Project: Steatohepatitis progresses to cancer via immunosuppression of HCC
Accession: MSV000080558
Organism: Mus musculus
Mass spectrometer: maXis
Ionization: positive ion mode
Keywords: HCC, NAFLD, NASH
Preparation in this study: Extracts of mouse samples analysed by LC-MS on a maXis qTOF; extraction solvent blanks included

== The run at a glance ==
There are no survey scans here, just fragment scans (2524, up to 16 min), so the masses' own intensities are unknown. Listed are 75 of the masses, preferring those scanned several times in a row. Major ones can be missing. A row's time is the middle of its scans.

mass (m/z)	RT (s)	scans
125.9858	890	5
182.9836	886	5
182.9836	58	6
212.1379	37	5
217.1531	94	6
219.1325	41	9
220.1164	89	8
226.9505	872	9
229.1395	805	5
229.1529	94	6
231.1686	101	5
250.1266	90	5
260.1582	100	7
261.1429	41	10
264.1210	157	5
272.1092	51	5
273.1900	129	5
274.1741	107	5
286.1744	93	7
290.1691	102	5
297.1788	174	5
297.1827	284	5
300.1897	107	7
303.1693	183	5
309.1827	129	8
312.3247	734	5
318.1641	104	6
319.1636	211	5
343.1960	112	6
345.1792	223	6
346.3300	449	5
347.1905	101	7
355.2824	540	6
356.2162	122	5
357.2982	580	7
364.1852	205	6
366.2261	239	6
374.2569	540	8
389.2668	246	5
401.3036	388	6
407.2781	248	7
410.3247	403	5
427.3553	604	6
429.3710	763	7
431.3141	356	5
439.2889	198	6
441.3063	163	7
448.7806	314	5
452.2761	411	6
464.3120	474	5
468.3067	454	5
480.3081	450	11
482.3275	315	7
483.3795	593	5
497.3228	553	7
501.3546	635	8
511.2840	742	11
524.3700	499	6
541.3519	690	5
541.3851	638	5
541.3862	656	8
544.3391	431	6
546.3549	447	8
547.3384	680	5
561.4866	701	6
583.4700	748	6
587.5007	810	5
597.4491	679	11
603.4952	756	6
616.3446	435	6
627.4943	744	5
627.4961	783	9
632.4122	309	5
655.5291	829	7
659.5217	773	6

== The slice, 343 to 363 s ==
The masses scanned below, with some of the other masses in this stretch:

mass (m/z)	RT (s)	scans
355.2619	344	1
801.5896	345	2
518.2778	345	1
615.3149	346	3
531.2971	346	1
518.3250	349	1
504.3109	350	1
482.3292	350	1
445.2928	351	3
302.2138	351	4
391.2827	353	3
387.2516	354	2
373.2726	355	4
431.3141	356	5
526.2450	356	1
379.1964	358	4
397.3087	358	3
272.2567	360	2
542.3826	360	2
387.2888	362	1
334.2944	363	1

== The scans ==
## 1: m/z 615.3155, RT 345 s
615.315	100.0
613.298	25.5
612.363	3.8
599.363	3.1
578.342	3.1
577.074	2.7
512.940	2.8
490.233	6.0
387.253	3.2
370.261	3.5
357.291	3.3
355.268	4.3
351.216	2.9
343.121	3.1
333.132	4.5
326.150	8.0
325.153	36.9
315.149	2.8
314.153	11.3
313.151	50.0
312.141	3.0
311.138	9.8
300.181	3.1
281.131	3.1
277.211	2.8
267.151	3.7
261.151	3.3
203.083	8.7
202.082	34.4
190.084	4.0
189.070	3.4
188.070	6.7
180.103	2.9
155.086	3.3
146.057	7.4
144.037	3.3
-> Likely formula C33H44N4O6 ([M+Na]+, ion C33H44N4NaO6+). Class: Tetrapyrroles and derivatives.
Annotated peaks: 146.057 C7H9NNaO+; 155.086 C12H11+; 188.070 C11H10NO2+; 189.070 C15H9+; 261.151 C8H22N4NaO4+; 281.131 C22H17+; 300.181 C15H26NO5+; 315.149 C21H19N2O+; 357.291 C23H37N2O+; 615.315 precursor
Possible structures for C33H44N4O6 [M+Na]+ (probability): 27% CCC1=C(C)C(Cc2[nH]c(Cc3[nH]c(CC4NC(=O)C(CC)=C4C)c(C)c3CCC(=O)O)c(CCC(=O)O)c2C)NC1=O; 26% Urobilinogen, CCC1=C(C)C(Cc2[nH]c(Cc3[nH]c(CC4NC(=O)C(C)=C4CC)c(C)c3CCC(=O)O)c(CCC(=O)O)c2C)NC1=O; 47% not listed

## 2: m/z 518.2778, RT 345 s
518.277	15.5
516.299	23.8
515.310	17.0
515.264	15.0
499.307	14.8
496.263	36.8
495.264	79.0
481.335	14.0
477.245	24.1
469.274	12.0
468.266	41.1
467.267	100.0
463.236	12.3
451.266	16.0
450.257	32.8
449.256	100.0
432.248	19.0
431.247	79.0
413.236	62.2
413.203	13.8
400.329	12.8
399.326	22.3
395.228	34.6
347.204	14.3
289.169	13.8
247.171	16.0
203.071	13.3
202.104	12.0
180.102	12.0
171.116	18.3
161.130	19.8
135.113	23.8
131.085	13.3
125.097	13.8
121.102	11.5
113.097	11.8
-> Low-mass fragments fit 171.116 C13H15+, 131.085 C10H11+.

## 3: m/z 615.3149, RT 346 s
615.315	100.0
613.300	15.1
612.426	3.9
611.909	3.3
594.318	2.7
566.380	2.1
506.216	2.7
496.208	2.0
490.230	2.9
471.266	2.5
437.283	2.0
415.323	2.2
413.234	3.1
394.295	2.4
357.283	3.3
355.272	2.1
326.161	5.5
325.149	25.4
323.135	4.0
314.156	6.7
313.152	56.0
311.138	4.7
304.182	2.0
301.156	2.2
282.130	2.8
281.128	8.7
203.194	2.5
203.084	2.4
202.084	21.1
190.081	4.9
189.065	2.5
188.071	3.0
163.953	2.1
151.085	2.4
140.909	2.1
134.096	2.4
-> Likely formula C33H44N4O6 ([M+Na]+, ion C33H44N4NaO6+). Class: Tetrapyrroles and derivatives.
Annotated peaks: 134.096 C9H12N+; 151.085 C8H11N2O+; 188.071 C11H10NO2+; 190.081 C6H12N3O4+; 202.084 C10H13NNaO2+; 203.084 C16H11+; 394.295 C23H40NO4+; 471.266 C26H40NaO6+; 615.315 precursor
Possible structures for C33H44N4O6 [M+Na]+ (probability): 27% CCC1=C(C)C(Cc2[nH]c(Cc3[nH]c(CC4NC(=O)C(CC)=C4C)c(C)c3CCC(=O)O)c(CCC(=O)O)c2C)NC1=O; 26% Urobilinogen, CCC1=C(C)C(Cc2[nH]c(Cc3[nH]c(CC4NC(=O)C(C)=C4CC)c(C)c3CCC(=O)O)c(CCC(=O)O)c2C)NC1=O; 47% not listed

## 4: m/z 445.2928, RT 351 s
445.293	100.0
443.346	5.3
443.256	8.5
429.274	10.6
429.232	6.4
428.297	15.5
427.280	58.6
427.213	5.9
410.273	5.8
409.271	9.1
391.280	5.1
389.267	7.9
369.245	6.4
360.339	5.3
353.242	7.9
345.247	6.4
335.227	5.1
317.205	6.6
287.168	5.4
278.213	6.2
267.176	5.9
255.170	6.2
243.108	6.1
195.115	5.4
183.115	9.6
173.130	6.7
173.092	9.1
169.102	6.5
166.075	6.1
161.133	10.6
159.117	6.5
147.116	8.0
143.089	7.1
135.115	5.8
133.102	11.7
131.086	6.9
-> Tentative composition C27H41O5+.

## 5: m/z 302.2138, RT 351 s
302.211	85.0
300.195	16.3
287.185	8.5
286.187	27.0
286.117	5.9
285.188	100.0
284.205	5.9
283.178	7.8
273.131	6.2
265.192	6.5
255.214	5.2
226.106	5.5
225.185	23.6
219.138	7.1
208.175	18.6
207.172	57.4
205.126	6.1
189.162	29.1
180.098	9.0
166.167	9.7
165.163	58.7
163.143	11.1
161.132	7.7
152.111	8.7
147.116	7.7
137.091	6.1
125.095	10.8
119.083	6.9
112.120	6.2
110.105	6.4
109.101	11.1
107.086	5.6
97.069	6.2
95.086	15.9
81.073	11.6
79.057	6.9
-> Formula candidates: C16H32NO2S+ 0.59. Top candidate: [M+H]+ of C16H31NO2S. Assuming C16H32NO2S+: assigned product ions: 285.188 C16H29O2S+, 225.185 C14H25O2+, 207.172 C14H23O+, 189.162 C14H21+, 165.163 C12H21+, 161.132 C12H17+, 147.116 C11H15+, 125.095 C8H13O+, 109.101 C8H13+. Losses from the precursor: NH3 to 285.188.

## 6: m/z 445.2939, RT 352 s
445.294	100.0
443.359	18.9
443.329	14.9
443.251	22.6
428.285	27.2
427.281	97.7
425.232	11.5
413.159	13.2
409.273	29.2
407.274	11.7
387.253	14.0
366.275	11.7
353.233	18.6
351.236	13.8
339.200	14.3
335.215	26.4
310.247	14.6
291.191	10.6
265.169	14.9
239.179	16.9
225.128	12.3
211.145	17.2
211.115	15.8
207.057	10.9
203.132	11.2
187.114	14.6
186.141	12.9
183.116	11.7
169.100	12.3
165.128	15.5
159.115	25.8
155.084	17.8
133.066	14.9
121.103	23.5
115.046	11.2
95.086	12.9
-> Tentative composition C27H41O5+.

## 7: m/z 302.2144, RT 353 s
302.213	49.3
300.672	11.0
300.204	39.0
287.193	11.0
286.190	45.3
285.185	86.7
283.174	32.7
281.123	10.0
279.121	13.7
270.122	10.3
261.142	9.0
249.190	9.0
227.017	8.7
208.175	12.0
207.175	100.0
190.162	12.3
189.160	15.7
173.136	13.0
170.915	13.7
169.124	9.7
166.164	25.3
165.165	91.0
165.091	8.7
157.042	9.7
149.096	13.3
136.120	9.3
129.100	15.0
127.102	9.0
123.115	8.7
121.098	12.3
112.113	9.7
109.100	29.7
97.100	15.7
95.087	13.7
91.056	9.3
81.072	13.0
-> Tentative composition C16H32NO2S+. A better scan would help confirm this.

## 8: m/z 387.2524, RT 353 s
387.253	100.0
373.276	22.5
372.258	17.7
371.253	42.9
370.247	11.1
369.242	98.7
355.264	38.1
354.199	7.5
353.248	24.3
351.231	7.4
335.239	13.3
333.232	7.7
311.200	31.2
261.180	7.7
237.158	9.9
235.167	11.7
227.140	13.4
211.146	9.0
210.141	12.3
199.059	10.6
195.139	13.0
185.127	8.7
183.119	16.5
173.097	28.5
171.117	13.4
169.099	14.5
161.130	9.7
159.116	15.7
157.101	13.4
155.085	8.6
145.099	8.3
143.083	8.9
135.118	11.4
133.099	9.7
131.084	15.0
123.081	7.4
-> Tentative composition C24H35O4+.

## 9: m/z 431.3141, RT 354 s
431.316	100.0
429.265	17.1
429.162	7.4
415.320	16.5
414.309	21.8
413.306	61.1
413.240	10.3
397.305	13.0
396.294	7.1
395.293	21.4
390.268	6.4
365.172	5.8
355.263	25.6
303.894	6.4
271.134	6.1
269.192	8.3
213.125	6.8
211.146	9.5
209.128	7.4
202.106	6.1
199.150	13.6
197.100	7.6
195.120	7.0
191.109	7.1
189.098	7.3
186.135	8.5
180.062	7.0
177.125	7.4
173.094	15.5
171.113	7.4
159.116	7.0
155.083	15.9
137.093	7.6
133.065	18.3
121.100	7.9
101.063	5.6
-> Composition C27H43O4+; not identified further.

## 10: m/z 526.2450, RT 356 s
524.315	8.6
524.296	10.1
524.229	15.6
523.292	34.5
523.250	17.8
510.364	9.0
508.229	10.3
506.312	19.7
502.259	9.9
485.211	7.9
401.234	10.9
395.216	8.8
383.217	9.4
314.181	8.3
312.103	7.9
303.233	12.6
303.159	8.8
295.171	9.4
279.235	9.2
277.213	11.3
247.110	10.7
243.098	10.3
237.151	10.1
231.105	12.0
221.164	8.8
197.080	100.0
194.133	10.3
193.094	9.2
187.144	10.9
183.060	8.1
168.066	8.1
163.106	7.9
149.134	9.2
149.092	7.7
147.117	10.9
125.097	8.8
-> Low-mass fragments fit 147.117 C11H15+.

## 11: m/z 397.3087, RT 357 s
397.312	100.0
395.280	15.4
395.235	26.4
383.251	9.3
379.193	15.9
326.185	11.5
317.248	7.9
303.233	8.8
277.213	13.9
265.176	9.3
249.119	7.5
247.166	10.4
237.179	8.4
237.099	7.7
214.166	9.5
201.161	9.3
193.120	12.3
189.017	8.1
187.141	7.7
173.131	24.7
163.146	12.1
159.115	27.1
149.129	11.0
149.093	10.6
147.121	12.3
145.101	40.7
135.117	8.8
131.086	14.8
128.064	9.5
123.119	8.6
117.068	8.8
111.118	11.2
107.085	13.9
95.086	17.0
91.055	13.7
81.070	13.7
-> Low-mass fragments fit 173.131 C13H17+, 145.101 C11H13+, 135.117 C10H15+, 131.086 C10H11+, 107.085 C8H11+, 95.086 C7H11+, 91.055 C7H7+, 81.070 C6H9+. Commonly read as 91.055 (benzyl or tropylium), though other structures fit.

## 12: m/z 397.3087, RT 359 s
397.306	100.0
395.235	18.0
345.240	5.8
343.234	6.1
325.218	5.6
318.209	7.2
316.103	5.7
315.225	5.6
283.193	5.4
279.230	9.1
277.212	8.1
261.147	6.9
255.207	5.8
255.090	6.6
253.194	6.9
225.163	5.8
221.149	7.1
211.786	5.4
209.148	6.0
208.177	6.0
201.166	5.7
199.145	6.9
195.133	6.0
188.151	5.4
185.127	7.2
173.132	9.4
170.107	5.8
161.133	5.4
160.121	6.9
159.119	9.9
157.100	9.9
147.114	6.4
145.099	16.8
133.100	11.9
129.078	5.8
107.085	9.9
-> Tentative composition C27H41O2+.

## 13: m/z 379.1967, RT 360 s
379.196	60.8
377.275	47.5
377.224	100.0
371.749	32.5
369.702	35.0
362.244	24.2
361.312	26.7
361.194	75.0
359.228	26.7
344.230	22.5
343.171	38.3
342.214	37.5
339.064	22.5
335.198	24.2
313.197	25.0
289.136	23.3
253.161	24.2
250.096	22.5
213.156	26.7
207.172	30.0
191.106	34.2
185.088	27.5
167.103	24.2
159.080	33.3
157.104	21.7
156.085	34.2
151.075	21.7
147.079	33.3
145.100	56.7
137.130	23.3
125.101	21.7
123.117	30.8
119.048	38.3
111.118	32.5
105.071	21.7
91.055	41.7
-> Low-mass fragments fit 123.117 C9H15+, 91.055 C7H7+. Commonly read as 91.055 (benzyl or tropylium), though other structures fit.

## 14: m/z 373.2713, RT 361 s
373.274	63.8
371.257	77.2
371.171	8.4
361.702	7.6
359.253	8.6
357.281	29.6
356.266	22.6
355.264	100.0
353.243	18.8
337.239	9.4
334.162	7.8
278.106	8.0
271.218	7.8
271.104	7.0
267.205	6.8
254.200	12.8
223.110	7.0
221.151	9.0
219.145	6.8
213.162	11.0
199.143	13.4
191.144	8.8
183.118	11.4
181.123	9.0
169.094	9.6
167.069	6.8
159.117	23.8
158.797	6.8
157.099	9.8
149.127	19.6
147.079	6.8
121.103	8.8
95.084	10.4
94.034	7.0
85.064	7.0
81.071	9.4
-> Composition C24H37O3+; not identified further. A better scan would help confirm this.

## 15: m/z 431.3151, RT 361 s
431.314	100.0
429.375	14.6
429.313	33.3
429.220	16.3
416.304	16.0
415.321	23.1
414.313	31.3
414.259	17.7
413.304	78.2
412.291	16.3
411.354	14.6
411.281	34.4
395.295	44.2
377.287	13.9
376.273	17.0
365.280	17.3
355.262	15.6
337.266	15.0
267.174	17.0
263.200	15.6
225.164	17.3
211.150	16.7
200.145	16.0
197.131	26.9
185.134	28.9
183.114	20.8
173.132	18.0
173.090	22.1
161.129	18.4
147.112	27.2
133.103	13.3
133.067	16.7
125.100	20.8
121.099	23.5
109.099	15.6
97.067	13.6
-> Composition C27H43O4+; not identified further.

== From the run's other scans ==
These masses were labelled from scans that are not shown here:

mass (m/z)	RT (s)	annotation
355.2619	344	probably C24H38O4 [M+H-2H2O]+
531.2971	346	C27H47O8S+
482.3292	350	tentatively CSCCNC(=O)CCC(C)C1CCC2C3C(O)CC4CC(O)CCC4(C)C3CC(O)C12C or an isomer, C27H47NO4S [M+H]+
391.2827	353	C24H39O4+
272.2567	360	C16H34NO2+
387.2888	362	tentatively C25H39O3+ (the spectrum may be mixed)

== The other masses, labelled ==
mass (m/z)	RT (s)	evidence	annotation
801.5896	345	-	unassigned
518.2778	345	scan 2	unassigned
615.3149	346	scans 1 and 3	probably C33H44N4O6 [M+Na]+
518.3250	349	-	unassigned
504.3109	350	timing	probably [M+Na]+ of the molecule that gives 482.3292 (C27H47NO4S)
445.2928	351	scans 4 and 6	tentatively C27H41O5+
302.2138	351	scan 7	tentatively C16H32NO2S+
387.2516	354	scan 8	tentatively C24H35O4+
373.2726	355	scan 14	probably C24H37O3+
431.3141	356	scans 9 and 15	probably C27H43O4+
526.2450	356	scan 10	unassigned
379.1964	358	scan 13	unassigned
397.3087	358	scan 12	tentatively C27H41O2+
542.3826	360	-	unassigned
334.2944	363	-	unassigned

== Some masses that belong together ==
- At 350 s, 2 masses probably come from one molecule, tentatively CSCCNC(=O)CCC(C)C1CCC2C3C(O)CC4CC(O)CCC4(C)C3CC(O)C12C or an isomer (C27H47NO4S): 482.3292 [M+H]+ and 504.3109 [M+Na]+.